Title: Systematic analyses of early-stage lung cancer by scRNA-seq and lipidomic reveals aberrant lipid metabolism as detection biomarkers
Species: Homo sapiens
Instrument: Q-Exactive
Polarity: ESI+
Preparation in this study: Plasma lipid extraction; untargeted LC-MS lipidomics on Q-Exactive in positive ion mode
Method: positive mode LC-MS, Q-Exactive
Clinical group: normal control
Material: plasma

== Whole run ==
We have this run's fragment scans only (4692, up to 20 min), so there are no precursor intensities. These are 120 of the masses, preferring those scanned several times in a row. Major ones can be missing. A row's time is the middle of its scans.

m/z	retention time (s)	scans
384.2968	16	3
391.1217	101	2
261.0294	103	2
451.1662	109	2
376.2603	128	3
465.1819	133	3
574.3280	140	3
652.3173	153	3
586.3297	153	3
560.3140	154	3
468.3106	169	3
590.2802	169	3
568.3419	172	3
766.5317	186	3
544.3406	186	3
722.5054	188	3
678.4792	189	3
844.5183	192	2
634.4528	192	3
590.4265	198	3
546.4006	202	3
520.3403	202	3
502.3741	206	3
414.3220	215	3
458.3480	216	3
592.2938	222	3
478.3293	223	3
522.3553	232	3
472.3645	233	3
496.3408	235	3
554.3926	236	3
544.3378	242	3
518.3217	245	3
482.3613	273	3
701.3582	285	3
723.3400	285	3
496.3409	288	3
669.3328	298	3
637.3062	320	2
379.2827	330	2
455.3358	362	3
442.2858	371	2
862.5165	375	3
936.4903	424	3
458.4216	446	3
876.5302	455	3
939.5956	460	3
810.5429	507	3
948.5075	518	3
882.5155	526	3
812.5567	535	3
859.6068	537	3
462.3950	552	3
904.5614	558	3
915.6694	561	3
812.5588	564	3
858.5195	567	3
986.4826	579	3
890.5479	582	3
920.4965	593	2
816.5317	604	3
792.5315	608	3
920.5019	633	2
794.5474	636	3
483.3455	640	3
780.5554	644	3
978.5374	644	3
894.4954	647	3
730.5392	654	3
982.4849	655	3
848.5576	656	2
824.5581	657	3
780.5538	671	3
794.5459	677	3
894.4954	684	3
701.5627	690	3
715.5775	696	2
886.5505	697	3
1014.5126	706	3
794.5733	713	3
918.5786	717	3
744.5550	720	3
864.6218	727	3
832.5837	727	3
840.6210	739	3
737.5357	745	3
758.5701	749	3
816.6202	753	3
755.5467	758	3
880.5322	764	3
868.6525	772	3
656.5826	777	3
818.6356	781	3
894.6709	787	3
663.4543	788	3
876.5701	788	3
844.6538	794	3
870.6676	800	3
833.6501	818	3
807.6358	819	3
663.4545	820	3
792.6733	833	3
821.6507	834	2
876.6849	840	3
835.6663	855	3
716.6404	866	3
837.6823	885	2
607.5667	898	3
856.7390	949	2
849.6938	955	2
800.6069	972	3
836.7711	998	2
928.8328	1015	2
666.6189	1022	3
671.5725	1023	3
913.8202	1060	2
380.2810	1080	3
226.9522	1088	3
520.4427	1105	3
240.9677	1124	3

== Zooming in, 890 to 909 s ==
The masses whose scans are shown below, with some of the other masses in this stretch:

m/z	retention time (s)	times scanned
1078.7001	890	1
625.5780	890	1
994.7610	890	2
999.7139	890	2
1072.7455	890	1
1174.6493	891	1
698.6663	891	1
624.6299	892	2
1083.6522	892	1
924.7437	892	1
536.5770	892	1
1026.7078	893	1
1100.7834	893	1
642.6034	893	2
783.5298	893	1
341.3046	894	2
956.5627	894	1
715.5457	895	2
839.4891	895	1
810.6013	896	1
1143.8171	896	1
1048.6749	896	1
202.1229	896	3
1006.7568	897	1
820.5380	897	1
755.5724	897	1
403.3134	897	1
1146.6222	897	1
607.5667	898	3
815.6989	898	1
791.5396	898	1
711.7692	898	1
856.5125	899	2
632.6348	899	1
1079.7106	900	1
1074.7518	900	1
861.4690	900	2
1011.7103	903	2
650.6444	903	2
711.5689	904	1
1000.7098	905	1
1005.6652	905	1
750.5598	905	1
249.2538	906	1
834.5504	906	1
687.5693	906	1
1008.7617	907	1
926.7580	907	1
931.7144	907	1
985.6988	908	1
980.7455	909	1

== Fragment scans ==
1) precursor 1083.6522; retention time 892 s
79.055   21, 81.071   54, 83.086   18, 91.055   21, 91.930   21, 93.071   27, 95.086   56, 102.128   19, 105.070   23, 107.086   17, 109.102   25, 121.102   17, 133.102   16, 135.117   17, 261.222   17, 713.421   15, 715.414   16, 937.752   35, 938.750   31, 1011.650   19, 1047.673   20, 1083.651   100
By mass alone: 133.102 C10H13+, 121.102 C9H13+, 109.102 C8H13+, 107.086 C8H11+, 105.070 C8H9+, 102.128 C6H16N+, 95.086 C7H11+, 93.071 C7H9+, 91.055 C7H7+, 83.086 C6H11+, 81.071 C6H9+, 79.055 C6H7+.

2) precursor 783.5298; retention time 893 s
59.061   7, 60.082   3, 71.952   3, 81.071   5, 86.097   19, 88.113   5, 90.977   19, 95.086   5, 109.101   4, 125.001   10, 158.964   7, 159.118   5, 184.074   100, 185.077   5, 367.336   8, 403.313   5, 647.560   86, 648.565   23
By mass alone: 95.086 C7H11+, 86.097 C5H12N+, 81.071 C6H9+, 59.061 C2H7N2+.

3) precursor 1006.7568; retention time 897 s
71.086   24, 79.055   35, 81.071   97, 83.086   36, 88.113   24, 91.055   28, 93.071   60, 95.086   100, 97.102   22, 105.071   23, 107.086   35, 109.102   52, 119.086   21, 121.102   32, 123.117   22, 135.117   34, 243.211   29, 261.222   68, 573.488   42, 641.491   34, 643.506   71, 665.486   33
By mass alone: 135.117 C10H15+, 123.117 C9H15+, 121.102 C9H13+, 119.086 C9H11+, 109.102 C8H13+, 107.086 C8H11+, 105.071 C8H9+, 97.102 C7H13+, 95.086 C7H11+, 93.071 C7H9+, 91.055 C7H7+, 88.113 C5H14N+, 83.086 C6H11+, 81.071 C6H9+, 79.055 C6H7+, 71.086 C5H11+.

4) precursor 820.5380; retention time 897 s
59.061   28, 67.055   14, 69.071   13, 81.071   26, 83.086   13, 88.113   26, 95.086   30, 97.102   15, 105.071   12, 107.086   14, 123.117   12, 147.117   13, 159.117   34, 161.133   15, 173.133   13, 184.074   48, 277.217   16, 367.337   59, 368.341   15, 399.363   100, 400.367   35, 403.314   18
By mass alone: 173.133 C13H17+, 161.133 C12H17+, 159.117 C12H15+, 147.117 C11H15+, 123.117 C9H15+, 107.086 C8H11+, 105.071 C8H9+, 97.102 C7H13+, 95.086 C7H11+, 88.113 C5H14N+, 83.086 C6H11+, 81.071 C6H9+, 69.071 C5H9+, 67.055 C5H7+, 59.061 C2H7N2+.

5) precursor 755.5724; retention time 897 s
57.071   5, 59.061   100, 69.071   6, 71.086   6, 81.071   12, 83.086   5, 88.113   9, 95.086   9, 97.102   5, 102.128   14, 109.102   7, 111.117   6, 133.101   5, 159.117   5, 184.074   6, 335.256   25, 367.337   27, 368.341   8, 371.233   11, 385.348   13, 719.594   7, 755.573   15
By mass alone: 159.117 C12H15+, 111.117 C8H15+, 109.102 C8H13+, 102.128 C6H16N+, 97.102 C7H13+, 95.086 C7H11+, 88.113 C5H14N+, 81.071 C6H9+, 71.086 C5H11+, 69.071 C5H9+, 59.061 C2H7N2+, 57.071 C4H9+. Tentative formulas, best first: C42H80N2O7P+, score 0.10.

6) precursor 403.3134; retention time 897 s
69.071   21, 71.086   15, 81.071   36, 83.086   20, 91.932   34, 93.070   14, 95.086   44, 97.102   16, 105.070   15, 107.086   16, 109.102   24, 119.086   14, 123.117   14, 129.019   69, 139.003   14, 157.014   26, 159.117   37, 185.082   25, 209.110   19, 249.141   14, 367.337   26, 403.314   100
Losses from the precursor: HCl to 367.337. By mass alone: 123.117 C9H15+, 119.086 C9H11+, 109.102 C8H13+, 107.086 C8H11+, 105.070 C8H9+, 97.102 C7H13+, 95.086 C7H11+, 93.070 C7H9+, 83.086 C6H11+, 81.071 C6H9+, 71.086 C5H11+, 69.071 C5H9+.

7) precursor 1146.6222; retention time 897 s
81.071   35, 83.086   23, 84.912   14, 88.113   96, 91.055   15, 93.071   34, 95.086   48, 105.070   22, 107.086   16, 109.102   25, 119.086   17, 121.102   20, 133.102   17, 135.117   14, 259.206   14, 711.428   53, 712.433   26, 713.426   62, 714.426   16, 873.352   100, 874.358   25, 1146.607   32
By mass alone: 135.117 C10H15+, 133.102 C10H13+, 121.102 C9H13+, 119.086 C9H11+, 109.102 C8H13+, 107.086 C8H11+, 105.070 C8H9+, 95.086 C7H11+, 93.071 C7H9+, 91.055 C7H7+, 88.113 C5H14N+, 83.086 C6H11+, 81.071 C6H9+.

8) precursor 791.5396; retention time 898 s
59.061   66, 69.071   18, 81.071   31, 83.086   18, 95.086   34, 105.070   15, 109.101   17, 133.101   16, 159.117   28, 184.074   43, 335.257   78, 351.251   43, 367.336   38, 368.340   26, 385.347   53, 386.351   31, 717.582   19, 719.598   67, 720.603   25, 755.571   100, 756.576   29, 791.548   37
By mass alone: 159.117 C12H15+, 133.101 C10H13+, 109.101 C8H13+, 105.070 C8H9+, 95.086 C7H11+, 83.086 C6H11+, 81.071 C6H9+, 69.071 C5H9+, 59.061 C2H7N2+.

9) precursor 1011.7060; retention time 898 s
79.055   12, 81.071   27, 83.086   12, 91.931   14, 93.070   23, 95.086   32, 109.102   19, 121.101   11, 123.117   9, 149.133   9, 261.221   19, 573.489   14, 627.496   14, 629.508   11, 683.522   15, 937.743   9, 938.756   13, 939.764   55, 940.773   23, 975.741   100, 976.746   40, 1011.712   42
By mass alone: 123.117 C9H15+, 121.101 C9H13+, 109.102 C8H13+, 95.086 C7H11+, 93.070 C7H9+, 83.086 C6H11+, 81.071 C6H9+, 79.055 C6H7+.

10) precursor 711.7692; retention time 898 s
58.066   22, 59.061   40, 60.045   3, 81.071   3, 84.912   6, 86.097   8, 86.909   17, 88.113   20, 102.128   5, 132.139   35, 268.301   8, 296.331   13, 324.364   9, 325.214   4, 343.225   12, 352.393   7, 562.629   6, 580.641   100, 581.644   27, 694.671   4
By mass alone: 132.139 C7H18NO+, 102.128 C6H16N+, 88.113 C5H14N+, 86.097 C5H12N+, 59.061 C2H7N2+, 58.066 C3H8N+.

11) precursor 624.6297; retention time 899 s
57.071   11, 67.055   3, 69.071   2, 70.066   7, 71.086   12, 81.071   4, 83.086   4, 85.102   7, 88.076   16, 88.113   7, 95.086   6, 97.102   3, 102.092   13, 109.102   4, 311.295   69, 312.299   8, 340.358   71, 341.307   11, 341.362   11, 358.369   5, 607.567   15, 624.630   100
[M+H]+ of C40H81NO3; a weak lead is 2-[2-hydroxyethyl(octadecyl)amino]ethyl octadecanoate, CCCCCCCCCCCCCCCCCCN(CCO)CCOC(=O)CCCCCCCCCCCCCCCCC or something close to it. (p = 0.68).
Fragment ions:
57.071 = C4H9+
70.066 = C4H8N+
71.086 = C5H11+
81.071 = C6H9+
83.086 = C6H11+
85.102 = C6H13+
88.076 = C4H10NO+
88.113 = C5H14N+
95.086 = C7H11+
102.092 = C5H12NO+
109.102 = C8H13+
311.295 = C20H39O2+
340.358 = C22H46NO+
341.307 = C21H41O3+
358.369 = C22H48NO2+
624.630 = C40H82NO3+ precursor

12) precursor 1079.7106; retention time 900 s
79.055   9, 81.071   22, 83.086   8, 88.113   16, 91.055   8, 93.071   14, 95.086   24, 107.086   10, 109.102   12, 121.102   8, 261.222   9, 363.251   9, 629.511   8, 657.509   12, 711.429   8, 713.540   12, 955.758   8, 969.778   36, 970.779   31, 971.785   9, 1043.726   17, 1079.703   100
By mass alone: 121.102 C9H13+, 109.102 C8H13+, 107.086 C8H11+, 95.086 C7H11+, 93.071 C7H9+, 91.055 C7H7+, 88.113 C5H14N+, 83.086 C6H11+, 81.071 C6H9+, 79.055 C6H7+.

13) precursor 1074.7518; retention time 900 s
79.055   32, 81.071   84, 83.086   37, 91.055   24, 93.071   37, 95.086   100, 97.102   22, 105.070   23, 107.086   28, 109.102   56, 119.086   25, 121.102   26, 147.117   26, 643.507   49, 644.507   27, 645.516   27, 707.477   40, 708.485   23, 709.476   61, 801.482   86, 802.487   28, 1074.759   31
By mass alone: 121.102 C9H13+, 119.086 C9H11+, 109.102 C8H13+, 107.086 C8H11+, 105.070 C8H9+, 97.102 C7H13+, 95.086 C7H11+, 93.071 C7H9+, 91.055 C7H7+, 83.086 C6H11+, 81.071 C6H9+, 79.055 C6H7+.

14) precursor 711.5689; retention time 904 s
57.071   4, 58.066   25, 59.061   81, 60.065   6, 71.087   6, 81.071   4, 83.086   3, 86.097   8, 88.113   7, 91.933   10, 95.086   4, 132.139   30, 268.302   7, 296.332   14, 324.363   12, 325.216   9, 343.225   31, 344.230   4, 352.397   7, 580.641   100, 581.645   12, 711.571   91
Best ion formula, uncertain: C47H76NaO3+. A better scan would help confirm this. Some main peaks are unassigned, so the spectrum may be mixed.

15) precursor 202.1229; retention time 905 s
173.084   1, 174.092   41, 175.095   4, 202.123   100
[M+H]+ of C13H15NO; best candidate, uncertain: 6-ethoxy-2,4-dimethylquinoline, CCOc1ccc2nc(C)cc(C)c2c1. (p = 0.66).
Fragment ions:
174.092 = C11H12NO+
202.123 = C13H16NO+ precursor
Ranked candidates for C13H15NO [M+H]+:
6-ethoxy-2,4-dimethylquinoline, CCOc1ccc2nc(C)cc(C)c2c1 (66%)
something else (34%)

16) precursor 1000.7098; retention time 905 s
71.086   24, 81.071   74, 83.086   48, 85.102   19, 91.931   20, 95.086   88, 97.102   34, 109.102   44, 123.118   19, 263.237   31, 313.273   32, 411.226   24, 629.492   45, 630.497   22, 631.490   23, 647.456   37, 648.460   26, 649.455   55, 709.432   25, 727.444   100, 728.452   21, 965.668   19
By mass alone: 123.118 C9H15+, 109.102 C8H13+, 97.102 C7H13+, 95.086 C7H11+, 85.102 C6H13+, 83.086 C6H11+, 81.071 C6H9+, 71.086 C5H11+.

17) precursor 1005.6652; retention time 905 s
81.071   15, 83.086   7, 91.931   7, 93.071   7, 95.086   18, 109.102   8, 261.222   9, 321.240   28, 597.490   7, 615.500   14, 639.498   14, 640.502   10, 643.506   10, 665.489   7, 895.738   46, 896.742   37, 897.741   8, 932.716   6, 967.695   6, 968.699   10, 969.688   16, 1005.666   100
By mass alone: 109.102 C8H13+, 95.086 C7H11+, 93.071 C7H9+, 83.086 C6H11+, 81.071 C6H9+.

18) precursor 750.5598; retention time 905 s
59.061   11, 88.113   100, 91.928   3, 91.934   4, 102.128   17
By mass alone: 102.128 C6H16N+, 88.113 C5H14N+, 59.061 C2H7N2+.

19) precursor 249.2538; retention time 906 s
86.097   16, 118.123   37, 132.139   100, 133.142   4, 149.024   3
By mass alone: 132.139 C7H18NO+, 118.123 C6H16NO+.

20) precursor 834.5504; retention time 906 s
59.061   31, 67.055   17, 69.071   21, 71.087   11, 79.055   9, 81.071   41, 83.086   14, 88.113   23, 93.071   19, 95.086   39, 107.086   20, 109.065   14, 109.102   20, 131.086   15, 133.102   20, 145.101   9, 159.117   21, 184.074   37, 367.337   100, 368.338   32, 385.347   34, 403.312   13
By mass alone: 145.101 C11H13+, 133.102 C10H13+, 131.086 C10H11+, 109.102 C8H13+, 107.086 C8H11+, 95.086 C7H11+, 93.071 C7H9+, 88.113 C5H14N+, 83.086 C6H11+, 81.071 C6H9+, 79.055 C6H7+, 71.087 C5H11+, 69.071 C5H9+, 67.055 C5H7+, 59.061 C2H7N2+.

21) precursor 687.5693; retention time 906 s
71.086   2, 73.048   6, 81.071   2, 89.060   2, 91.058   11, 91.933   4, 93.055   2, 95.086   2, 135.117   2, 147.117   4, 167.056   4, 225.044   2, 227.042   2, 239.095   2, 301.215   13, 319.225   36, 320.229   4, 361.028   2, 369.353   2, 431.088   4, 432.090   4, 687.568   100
Probably CE 18:2;O, C45H76O3, as [M+Na]+. (p = 0.79).
Fragment ions:
71.086 = C5H11+
81.071 = C6H9+
93.055 = C3H9O3+
95.086 = C7H11+
135.117 = C10H15+
147.117 = C11H15+
301.215 = C18H30NaO2+
319.225 = C18H32NaO3+
687.568 = C45H76NaO3+ precursor

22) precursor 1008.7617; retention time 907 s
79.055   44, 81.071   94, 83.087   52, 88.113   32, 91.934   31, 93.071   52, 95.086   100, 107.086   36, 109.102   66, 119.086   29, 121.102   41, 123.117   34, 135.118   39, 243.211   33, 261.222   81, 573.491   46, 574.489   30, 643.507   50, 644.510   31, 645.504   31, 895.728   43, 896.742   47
Best ion formula, uncertain: C65H102NO7+. Another ion of the same compound would help confirm this. (p = 0.62).
Fragment ions:
79.055 = C6H7+
81.071 = C6H9+
83.087 = C6H11+
88.113 = C5H14N+
93.071 = C7H9+
95.086 = C7H11+
107.086 = C8H11+
109.102 = C8H13+
119.086 = C9H11+
121.102 = C9H13+
123.117 = C9H15+
135.118 = C10H15+
243.211 = C18H27+
261.222 = C18H29O+
573.491 = C37H65O4+
574.489 = C36H64NO4+
644.510 = C43H66NO3+
645.504 = C47H65O+
895.728 = C60H95O5+

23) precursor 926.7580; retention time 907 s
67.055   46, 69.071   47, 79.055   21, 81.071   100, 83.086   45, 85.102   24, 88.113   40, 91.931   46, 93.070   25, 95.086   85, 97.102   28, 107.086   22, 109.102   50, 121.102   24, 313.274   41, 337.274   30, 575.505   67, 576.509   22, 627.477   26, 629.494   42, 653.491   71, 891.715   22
Best ion formula, uncertain: C61H100NO5+. Another ion of the same compound would help confirm this. (p = 0.67).
Fragment ions:
67.055 = C5H7+
69.071 = C5H9+
79.055 = C6H7+
81.071 = C6H9+
83.086 = C6H11+
85.102 = C6H13+
88.113 = C5H14N+
93.070 = C7H9+
95.086 = C7H11+
97.102 = C7H13+
107.086 = C8H11+
109.102 = C8H13+
121.102 = C9H13+
313.274 = C19H37O3+
337.274 = C21H37O3+
575.505 = C37H67O4+
627.477 = C43H63O3+
629.494 = C43H65O3+

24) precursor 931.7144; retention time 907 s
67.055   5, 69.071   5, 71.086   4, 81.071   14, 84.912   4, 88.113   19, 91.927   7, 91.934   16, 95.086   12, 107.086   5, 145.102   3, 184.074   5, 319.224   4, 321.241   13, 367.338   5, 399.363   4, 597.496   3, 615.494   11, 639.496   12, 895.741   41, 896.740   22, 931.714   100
Losses from the precursor: HCl to 895.741. By mass alone: 145.102 C11H13+, 107.086 C8H11+, 95.086 C7H11+, 88.113 C5H14N+, 81.071 C6H9+, 71.086 C5H11+, 69.071 C5H9+, 67.055 C5H7+.

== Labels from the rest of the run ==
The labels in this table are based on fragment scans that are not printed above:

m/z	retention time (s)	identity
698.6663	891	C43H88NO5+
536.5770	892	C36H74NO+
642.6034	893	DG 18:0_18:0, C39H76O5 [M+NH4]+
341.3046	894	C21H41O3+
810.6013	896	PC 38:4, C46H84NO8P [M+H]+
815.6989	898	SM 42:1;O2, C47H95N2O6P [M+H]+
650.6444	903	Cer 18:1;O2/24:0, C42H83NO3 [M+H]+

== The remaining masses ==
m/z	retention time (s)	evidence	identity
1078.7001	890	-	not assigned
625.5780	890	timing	probably [M+H]+ of the molecule that gives 642.6034 (DG 18:0_18:0)
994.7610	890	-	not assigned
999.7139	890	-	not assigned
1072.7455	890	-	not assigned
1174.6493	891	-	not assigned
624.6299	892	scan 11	tentatively 2-[2-hydroxyethyl(octadecyl)amino]ethyl octadecanoate or an isomer, C40H81NO3 [M+H]+, usually a lab contaminant
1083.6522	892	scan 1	not assigned
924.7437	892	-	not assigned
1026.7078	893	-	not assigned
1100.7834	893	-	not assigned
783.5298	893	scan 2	not assigned
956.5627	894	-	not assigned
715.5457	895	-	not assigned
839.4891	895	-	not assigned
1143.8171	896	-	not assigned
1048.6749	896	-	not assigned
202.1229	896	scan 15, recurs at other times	tentatively 6-ethoxy-2,4-dimethylquinoline, C13H15NO [M+H]+ (perhaps background, or a peak's tail)
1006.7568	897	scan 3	not assigned
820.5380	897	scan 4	not assigned
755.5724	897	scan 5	not assigned
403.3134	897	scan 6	not assigned
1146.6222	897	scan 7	not assigned
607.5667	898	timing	probably [M+H-H2O]+ of the molecule that gives 642.6034 (DG 18:0_18:0)
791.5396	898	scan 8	not assigned
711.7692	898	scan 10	not assigned
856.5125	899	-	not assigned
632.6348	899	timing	probably [M+H-H2O]+ of the molecule that gives 650.6444 (Cer 18:1;O2/24:0)
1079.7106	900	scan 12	not assigned
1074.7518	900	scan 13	not assigned
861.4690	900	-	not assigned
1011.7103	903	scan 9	not assigned
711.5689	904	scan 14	tentatively C47H76NaO3+ (the spectrum may be mixed)
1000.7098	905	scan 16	not assigned
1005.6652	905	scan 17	not assigned
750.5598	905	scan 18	not assigned
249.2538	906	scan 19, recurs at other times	not assigned (perhaps background, or a peak's tail)
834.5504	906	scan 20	not assigned
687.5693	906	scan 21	likely CE 18:2;O, C45H76O3 [M+Na]+
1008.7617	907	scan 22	tentatively C65H102NO7+
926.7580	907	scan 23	tentatively C61H100NO5+
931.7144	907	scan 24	not assigned
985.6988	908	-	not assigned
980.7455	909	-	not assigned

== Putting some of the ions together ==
- At 893 s, 3 masses probably come from one molecule, DG 18:0_18:0 (C39H76O5): 642.6034 [M+NH4]+, 625.5780 [M+H]+ and 607.5667 [M+H-H2O]+.
- At 903 s, 2 masses probably come from one molecule, Cer 18:1;O2/24:0 (C42H83NO3): 650.6444 [M+H]+ and 632.6348 [M+H-H2O]+.